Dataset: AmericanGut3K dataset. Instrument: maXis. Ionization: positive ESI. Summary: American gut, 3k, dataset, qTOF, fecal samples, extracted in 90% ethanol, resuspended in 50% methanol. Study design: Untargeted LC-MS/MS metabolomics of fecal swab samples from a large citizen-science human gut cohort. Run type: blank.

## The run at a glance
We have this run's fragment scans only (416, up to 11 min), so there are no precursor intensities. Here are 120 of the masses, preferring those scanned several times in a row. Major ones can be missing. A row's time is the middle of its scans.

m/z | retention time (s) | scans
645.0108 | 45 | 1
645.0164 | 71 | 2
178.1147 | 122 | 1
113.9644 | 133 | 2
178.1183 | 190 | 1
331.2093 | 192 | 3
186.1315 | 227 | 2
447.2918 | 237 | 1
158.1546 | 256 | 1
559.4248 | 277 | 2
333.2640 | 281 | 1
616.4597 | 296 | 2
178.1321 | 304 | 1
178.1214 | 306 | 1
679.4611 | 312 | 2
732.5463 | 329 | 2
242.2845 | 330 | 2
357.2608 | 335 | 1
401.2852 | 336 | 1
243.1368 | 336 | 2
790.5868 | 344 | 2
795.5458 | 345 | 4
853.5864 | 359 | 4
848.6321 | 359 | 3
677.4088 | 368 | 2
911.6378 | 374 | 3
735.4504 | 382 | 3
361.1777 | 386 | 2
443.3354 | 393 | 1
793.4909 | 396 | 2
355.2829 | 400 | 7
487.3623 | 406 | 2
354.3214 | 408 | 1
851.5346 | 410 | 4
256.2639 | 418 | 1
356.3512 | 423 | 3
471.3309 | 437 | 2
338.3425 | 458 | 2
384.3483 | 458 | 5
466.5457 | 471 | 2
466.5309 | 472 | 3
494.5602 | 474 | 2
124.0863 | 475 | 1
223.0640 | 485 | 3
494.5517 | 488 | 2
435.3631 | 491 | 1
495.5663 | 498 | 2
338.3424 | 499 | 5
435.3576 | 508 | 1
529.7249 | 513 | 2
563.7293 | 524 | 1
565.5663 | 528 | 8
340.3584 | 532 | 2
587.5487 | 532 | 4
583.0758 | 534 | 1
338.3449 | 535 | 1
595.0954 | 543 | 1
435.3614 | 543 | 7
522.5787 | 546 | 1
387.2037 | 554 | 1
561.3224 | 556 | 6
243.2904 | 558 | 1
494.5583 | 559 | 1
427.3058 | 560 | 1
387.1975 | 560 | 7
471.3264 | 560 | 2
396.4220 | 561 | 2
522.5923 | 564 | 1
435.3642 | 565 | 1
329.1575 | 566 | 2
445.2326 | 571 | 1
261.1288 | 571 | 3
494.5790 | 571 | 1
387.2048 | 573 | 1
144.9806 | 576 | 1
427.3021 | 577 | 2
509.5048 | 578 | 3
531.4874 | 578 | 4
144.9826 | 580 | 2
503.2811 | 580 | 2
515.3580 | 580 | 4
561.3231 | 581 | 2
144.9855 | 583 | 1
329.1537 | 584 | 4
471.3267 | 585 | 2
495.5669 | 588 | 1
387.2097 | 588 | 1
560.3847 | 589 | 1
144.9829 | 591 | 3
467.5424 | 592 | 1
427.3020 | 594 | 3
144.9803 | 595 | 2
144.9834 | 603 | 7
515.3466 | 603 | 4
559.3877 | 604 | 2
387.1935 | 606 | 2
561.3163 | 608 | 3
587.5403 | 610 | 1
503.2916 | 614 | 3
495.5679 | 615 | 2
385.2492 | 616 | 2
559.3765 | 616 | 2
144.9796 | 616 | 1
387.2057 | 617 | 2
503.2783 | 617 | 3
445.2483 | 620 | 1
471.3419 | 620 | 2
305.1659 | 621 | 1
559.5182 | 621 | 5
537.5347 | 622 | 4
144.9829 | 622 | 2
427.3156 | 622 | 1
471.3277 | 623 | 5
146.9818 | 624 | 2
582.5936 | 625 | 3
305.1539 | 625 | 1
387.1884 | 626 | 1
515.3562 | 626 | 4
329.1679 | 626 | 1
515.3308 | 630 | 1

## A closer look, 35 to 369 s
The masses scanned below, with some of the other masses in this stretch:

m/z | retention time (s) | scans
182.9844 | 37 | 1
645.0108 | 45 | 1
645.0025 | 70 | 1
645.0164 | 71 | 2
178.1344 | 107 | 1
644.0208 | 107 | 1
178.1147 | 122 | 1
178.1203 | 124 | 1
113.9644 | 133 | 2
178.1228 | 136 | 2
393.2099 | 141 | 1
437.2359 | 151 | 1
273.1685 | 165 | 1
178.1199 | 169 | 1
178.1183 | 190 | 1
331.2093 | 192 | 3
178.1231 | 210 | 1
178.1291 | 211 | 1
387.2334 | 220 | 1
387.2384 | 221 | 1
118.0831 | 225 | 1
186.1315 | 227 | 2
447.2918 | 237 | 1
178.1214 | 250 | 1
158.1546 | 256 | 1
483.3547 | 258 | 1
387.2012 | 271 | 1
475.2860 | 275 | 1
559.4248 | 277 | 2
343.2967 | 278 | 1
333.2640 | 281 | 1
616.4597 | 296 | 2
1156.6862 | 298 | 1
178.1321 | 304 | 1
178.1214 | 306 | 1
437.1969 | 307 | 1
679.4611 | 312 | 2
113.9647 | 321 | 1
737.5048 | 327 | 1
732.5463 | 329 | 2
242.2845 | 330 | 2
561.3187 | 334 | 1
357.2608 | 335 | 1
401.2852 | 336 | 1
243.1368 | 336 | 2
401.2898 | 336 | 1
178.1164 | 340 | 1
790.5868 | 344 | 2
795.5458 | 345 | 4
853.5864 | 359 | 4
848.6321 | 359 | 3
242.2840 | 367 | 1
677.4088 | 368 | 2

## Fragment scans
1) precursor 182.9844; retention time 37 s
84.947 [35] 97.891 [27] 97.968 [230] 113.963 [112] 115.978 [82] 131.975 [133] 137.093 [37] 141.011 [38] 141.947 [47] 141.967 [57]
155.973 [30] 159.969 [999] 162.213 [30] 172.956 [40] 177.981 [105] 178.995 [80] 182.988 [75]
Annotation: Reads as inorganic or metal-containing ion. (p = 0.80)

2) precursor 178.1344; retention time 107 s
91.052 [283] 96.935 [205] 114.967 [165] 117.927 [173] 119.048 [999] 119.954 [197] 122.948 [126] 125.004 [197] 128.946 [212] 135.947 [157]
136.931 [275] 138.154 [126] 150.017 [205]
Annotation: Tentative composition C10H16N3+. This scan alone may not settle the call.

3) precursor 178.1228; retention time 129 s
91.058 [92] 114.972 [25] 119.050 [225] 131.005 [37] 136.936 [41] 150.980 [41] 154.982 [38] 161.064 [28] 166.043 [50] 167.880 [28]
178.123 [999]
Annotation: Composition C11H16NO+; not identified further.

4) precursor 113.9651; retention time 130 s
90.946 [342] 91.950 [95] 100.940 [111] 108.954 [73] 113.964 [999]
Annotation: Likely iron adduct ion: FeC2H4NO+. (p = 0.96)

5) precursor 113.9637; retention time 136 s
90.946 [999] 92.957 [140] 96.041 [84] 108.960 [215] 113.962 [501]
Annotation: Likely iron adduct ion: FeC2H4NO+. This scan alone may not settle the call. (p = 0.94)

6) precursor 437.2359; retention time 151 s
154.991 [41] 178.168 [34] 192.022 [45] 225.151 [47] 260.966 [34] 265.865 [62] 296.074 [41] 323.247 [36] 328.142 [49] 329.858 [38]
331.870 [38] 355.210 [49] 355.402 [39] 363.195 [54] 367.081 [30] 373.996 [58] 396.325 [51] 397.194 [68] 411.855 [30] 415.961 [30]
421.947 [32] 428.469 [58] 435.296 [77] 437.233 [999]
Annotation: Composition C18H38NaO10+; not identified further. Another ion of the same compound would help confirm this.

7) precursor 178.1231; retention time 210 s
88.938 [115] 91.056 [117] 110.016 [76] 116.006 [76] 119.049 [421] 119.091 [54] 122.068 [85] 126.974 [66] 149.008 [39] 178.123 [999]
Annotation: Composition C11H16NO+; not identified further.

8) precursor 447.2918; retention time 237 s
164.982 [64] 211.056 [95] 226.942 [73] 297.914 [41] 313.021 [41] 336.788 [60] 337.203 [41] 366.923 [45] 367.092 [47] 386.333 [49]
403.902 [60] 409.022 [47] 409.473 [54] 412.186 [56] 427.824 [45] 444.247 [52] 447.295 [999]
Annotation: Tentative composition C21H44NaO8+. Another ion of the same compound would help confirm this.

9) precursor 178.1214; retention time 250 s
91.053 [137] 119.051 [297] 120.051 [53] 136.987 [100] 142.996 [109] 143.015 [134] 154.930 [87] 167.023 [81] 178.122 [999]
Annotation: Composition C11H16NO+; not identified further. This scan alone may not settle the call.

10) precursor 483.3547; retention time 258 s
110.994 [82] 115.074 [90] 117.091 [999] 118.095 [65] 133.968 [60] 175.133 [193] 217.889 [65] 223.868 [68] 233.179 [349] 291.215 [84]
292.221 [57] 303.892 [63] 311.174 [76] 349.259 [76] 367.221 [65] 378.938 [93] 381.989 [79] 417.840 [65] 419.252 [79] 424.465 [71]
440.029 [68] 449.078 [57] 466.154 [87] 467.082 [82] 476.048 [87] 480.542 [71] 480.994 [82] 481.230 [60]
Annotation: [M+H]+ of C24H50O9, probably PPG (8), CC(O)COC(C)COC(C)COC(C)COC(C)COC(C)COC(C)COC(C)CO. (p = 0.82).
Assigned peaks:
  349.259 C18H37O6+
  291.215 C15H31O5+
  175.133 C9H19O3+
  117.091 C6H13O2+
Structure candidates for C24H50O9 [M+H]+, most likely first:
  PPG (8), CC(O)COC(C)COC(C)COC(C)COC(C)COC(C)COC(C)COC(C)CO 82%
  other 18%

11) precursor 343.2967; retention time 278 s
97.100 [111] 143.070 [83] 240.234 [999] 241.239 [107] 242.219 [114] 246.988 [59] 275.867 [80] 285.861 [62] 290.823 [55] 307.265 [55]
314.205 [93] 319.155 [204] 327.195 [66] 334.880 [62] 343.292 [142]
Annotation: Tentative composition C19H39N2O3+.

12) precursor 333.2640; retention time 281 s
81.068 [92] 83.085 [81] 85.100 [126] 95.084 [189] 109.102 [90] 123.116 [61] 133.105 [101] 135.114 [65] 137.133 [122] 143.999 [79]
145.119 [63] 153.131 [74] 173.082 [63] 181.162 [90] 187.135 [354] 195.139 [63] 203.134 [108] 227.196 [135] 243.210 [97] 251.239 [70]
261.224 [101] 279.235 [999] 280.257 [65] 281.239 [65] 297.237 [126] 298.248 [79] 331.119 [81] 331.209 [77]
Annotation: Tentative composition C18H37O5+.

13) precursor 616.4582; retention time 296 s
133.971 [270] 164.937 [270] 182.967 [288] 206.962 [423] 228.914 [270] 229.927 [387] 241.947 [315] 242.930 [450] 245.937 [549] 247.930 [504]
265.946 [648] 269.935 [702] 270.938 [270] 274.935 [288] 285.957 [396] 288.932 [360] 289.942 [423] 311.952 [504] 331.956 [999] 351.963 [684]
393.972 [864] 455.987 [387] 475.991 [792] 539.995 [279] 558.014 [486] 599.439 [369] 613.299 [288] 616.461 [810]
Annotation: Tentative composition C30H66NO11+. This scan alone may not settle the call. Much of the strong signal is not assigned to this ion.

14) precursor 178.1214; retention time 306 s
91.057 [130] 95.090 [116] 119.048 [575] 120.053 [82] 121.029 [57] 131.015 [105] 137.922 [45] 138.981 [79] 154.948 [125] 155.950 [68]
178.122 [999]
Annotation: Composition C11H16NO+; not identified further. This scan alone may not settle the call.

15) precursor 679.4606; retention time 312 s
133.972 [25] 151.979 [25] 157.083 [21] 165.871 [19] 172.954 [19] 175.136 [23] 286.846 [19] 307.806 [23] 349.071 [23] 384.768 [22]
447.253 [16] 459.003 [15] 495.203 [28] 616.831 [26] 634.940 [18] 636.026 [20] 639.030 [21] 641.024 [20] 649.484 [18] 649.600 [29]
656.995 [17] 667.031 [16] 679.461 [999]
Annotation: Tentative composition C33H68NaO12+. Another ion of the same compound would help confirm this.

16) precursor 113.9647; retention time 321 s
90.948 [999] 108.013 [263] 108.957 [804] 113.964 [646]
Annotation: Reads as inorganic or metal-containing ion. (p = 0.80)

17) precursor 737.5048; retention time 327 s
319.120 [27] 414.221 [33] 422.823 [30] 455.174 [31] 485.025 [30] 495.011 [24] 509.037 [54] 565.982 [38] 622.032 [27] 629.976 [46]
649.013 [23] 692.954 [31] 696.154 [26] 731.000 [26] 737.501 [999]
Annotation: Tentative composition C36H74NaO13+. Another ion of the same compound would help confirm this.

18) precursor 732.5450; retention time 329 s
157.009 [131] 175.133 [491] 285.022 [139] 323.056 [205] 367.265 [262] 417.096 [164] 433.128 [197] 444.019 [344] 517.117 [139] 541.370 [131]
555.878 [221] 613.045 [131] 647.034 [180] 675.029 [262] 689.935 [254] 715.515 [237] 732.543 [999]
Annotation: Tentative composition C36H78NO13+. This scan alone may not settle the call.

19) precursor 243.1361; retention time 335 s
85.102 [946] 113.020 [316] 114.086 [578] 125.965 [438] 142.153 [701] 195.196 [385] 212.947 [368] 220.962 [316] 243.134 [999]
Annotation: Tentative composition C14H20NaO2+. This scan alone may not settle the call.

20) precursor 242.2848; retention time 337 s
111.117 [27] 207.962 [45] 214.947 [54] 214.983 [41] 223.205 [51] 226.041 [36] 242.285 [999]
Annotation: Tentative composition C16H36N+.

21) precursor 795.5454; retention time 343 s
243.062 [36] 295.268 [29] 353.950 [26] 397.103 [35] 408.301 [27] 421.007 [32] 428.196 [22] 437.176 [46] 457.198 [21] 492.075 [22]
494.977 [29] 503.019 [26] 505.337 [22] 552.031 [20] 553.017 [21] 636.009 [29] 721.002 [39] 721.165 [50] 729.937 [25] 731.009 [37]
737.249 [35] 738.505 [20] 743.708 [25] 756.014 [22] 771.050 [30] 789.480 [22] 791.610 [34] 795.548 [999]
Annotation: Tentative composition C39H80NaO14+. Another ion of the same compound would help confirm this.

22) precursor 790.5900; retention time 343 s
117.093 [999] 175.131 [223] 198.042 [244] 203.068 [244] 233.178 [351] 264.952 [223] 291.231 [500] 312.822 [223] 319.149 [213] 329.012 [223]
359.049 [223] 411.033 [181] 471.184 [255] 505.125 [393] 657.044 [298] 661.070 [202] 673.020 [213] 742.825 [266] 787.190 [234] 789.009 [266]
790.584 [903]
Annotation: Tentative composition C39H84NO14+. This scan alone may not settle the call. Much of the strong signal is not assigned to this ion.

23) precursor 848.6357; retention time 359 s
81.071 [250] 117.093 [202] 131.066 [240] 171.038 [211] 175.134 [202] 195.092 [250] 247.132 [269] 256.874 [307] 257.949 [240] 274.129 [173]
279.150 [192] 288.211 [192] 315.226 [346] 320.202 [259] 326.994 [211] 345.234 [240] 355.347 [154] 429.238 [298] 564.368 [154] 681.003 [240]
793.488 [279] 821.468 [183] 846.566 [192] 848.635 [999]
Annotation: Tentative composition C42H90NO15+. This scan alone may not settle the call.

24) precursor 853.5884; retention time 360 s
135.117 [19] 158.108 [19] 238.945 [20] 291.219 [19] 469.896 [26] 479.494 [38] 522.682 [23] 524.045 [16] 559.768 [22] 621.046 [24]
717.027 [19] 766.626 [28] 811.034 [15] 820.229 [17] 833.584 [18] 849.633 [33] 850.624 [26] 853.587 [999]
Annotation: Tentative composition C42H86NaO15+. Another ion of the same compound would help confirm this.

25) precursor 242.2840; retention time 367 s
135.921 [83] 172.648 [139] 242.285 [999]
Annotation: Tentative composition C16H36N+. This scan alone may not settle the call.

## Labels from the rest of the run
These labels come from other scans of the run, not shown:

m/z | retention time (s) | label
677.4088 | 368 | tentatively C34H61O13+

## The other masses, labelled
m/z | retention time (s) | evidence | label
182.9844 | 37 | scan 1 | probably an inorganic or metal-containing ion
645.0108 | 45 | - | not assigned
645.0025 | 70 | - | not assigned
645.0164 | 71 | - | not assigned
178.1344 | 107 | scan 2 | tentatively C10H16N3+
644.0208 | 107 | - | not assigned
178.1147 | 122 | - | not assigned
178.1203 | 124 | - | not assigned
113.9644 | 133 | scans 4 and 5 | probably an iron adduct ion
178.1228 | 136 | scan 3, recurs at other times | probably C11H16NO+ (perhaps background, or a peak's tail)
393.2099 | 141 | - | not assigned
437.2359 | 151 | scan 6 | probably C18H38NaO10+
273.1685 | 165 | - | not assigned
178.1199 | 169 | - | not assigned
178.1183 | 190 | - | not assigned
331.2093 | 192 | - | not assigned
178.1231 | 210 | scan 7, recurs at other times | probably C11H16NO+ (perhaps background, or a peak's tail)
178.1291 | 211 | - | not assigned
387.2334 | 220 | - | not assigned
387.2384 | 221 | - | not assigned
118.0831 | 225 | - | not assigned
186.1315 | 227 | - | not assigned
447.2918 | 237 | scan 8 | tentatively C21H44NaO8+
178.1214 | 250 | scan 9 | probably C11H16NO+
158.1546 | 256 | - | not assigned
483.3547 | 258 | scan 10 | likely PPG (8), C24H50O9 [M+H]+, usually a lab contaminant
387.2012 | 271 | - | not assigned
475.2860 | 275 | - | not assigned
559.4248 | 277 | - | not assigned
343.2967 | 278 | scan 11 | tentatively C19H39N2O3+
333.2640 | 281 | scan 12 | tentatively C18H37O5+
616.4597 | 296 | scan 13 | tentatively C30H66NO11+ (the spectrum may be mixed)
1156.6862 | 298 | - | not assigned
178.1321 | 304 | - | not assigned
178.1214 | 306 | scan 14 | probably C11H16NO+
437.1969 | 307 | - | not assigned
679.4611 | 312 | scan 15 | tentatively C33H68NaO12+
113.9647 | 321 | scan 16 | probably an inorganic or metal-containing ion
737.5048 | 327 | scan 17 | tentatively C36H74NaO13+
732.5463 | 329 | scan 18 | tentatively C36H78NO13+
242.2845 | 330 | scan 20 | tentatively C16H36N+
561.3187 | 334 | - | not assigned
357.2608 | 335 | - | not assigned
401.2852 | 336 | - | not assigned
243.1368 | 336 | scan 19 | tentatively C14H20NaO2+
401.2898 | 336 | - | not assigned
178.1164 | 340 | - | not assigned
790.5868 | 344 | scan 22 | tentatively C39H84NO14+ (the spectrum may be mixed)
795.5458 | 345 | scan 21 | tentatively C39H80NaO14+
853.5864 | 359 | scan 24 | tentatively C42H86NaO15+
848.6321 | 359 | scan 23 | tentatively C42H90NO15+
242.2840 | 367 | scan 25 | tentatively C16H36N+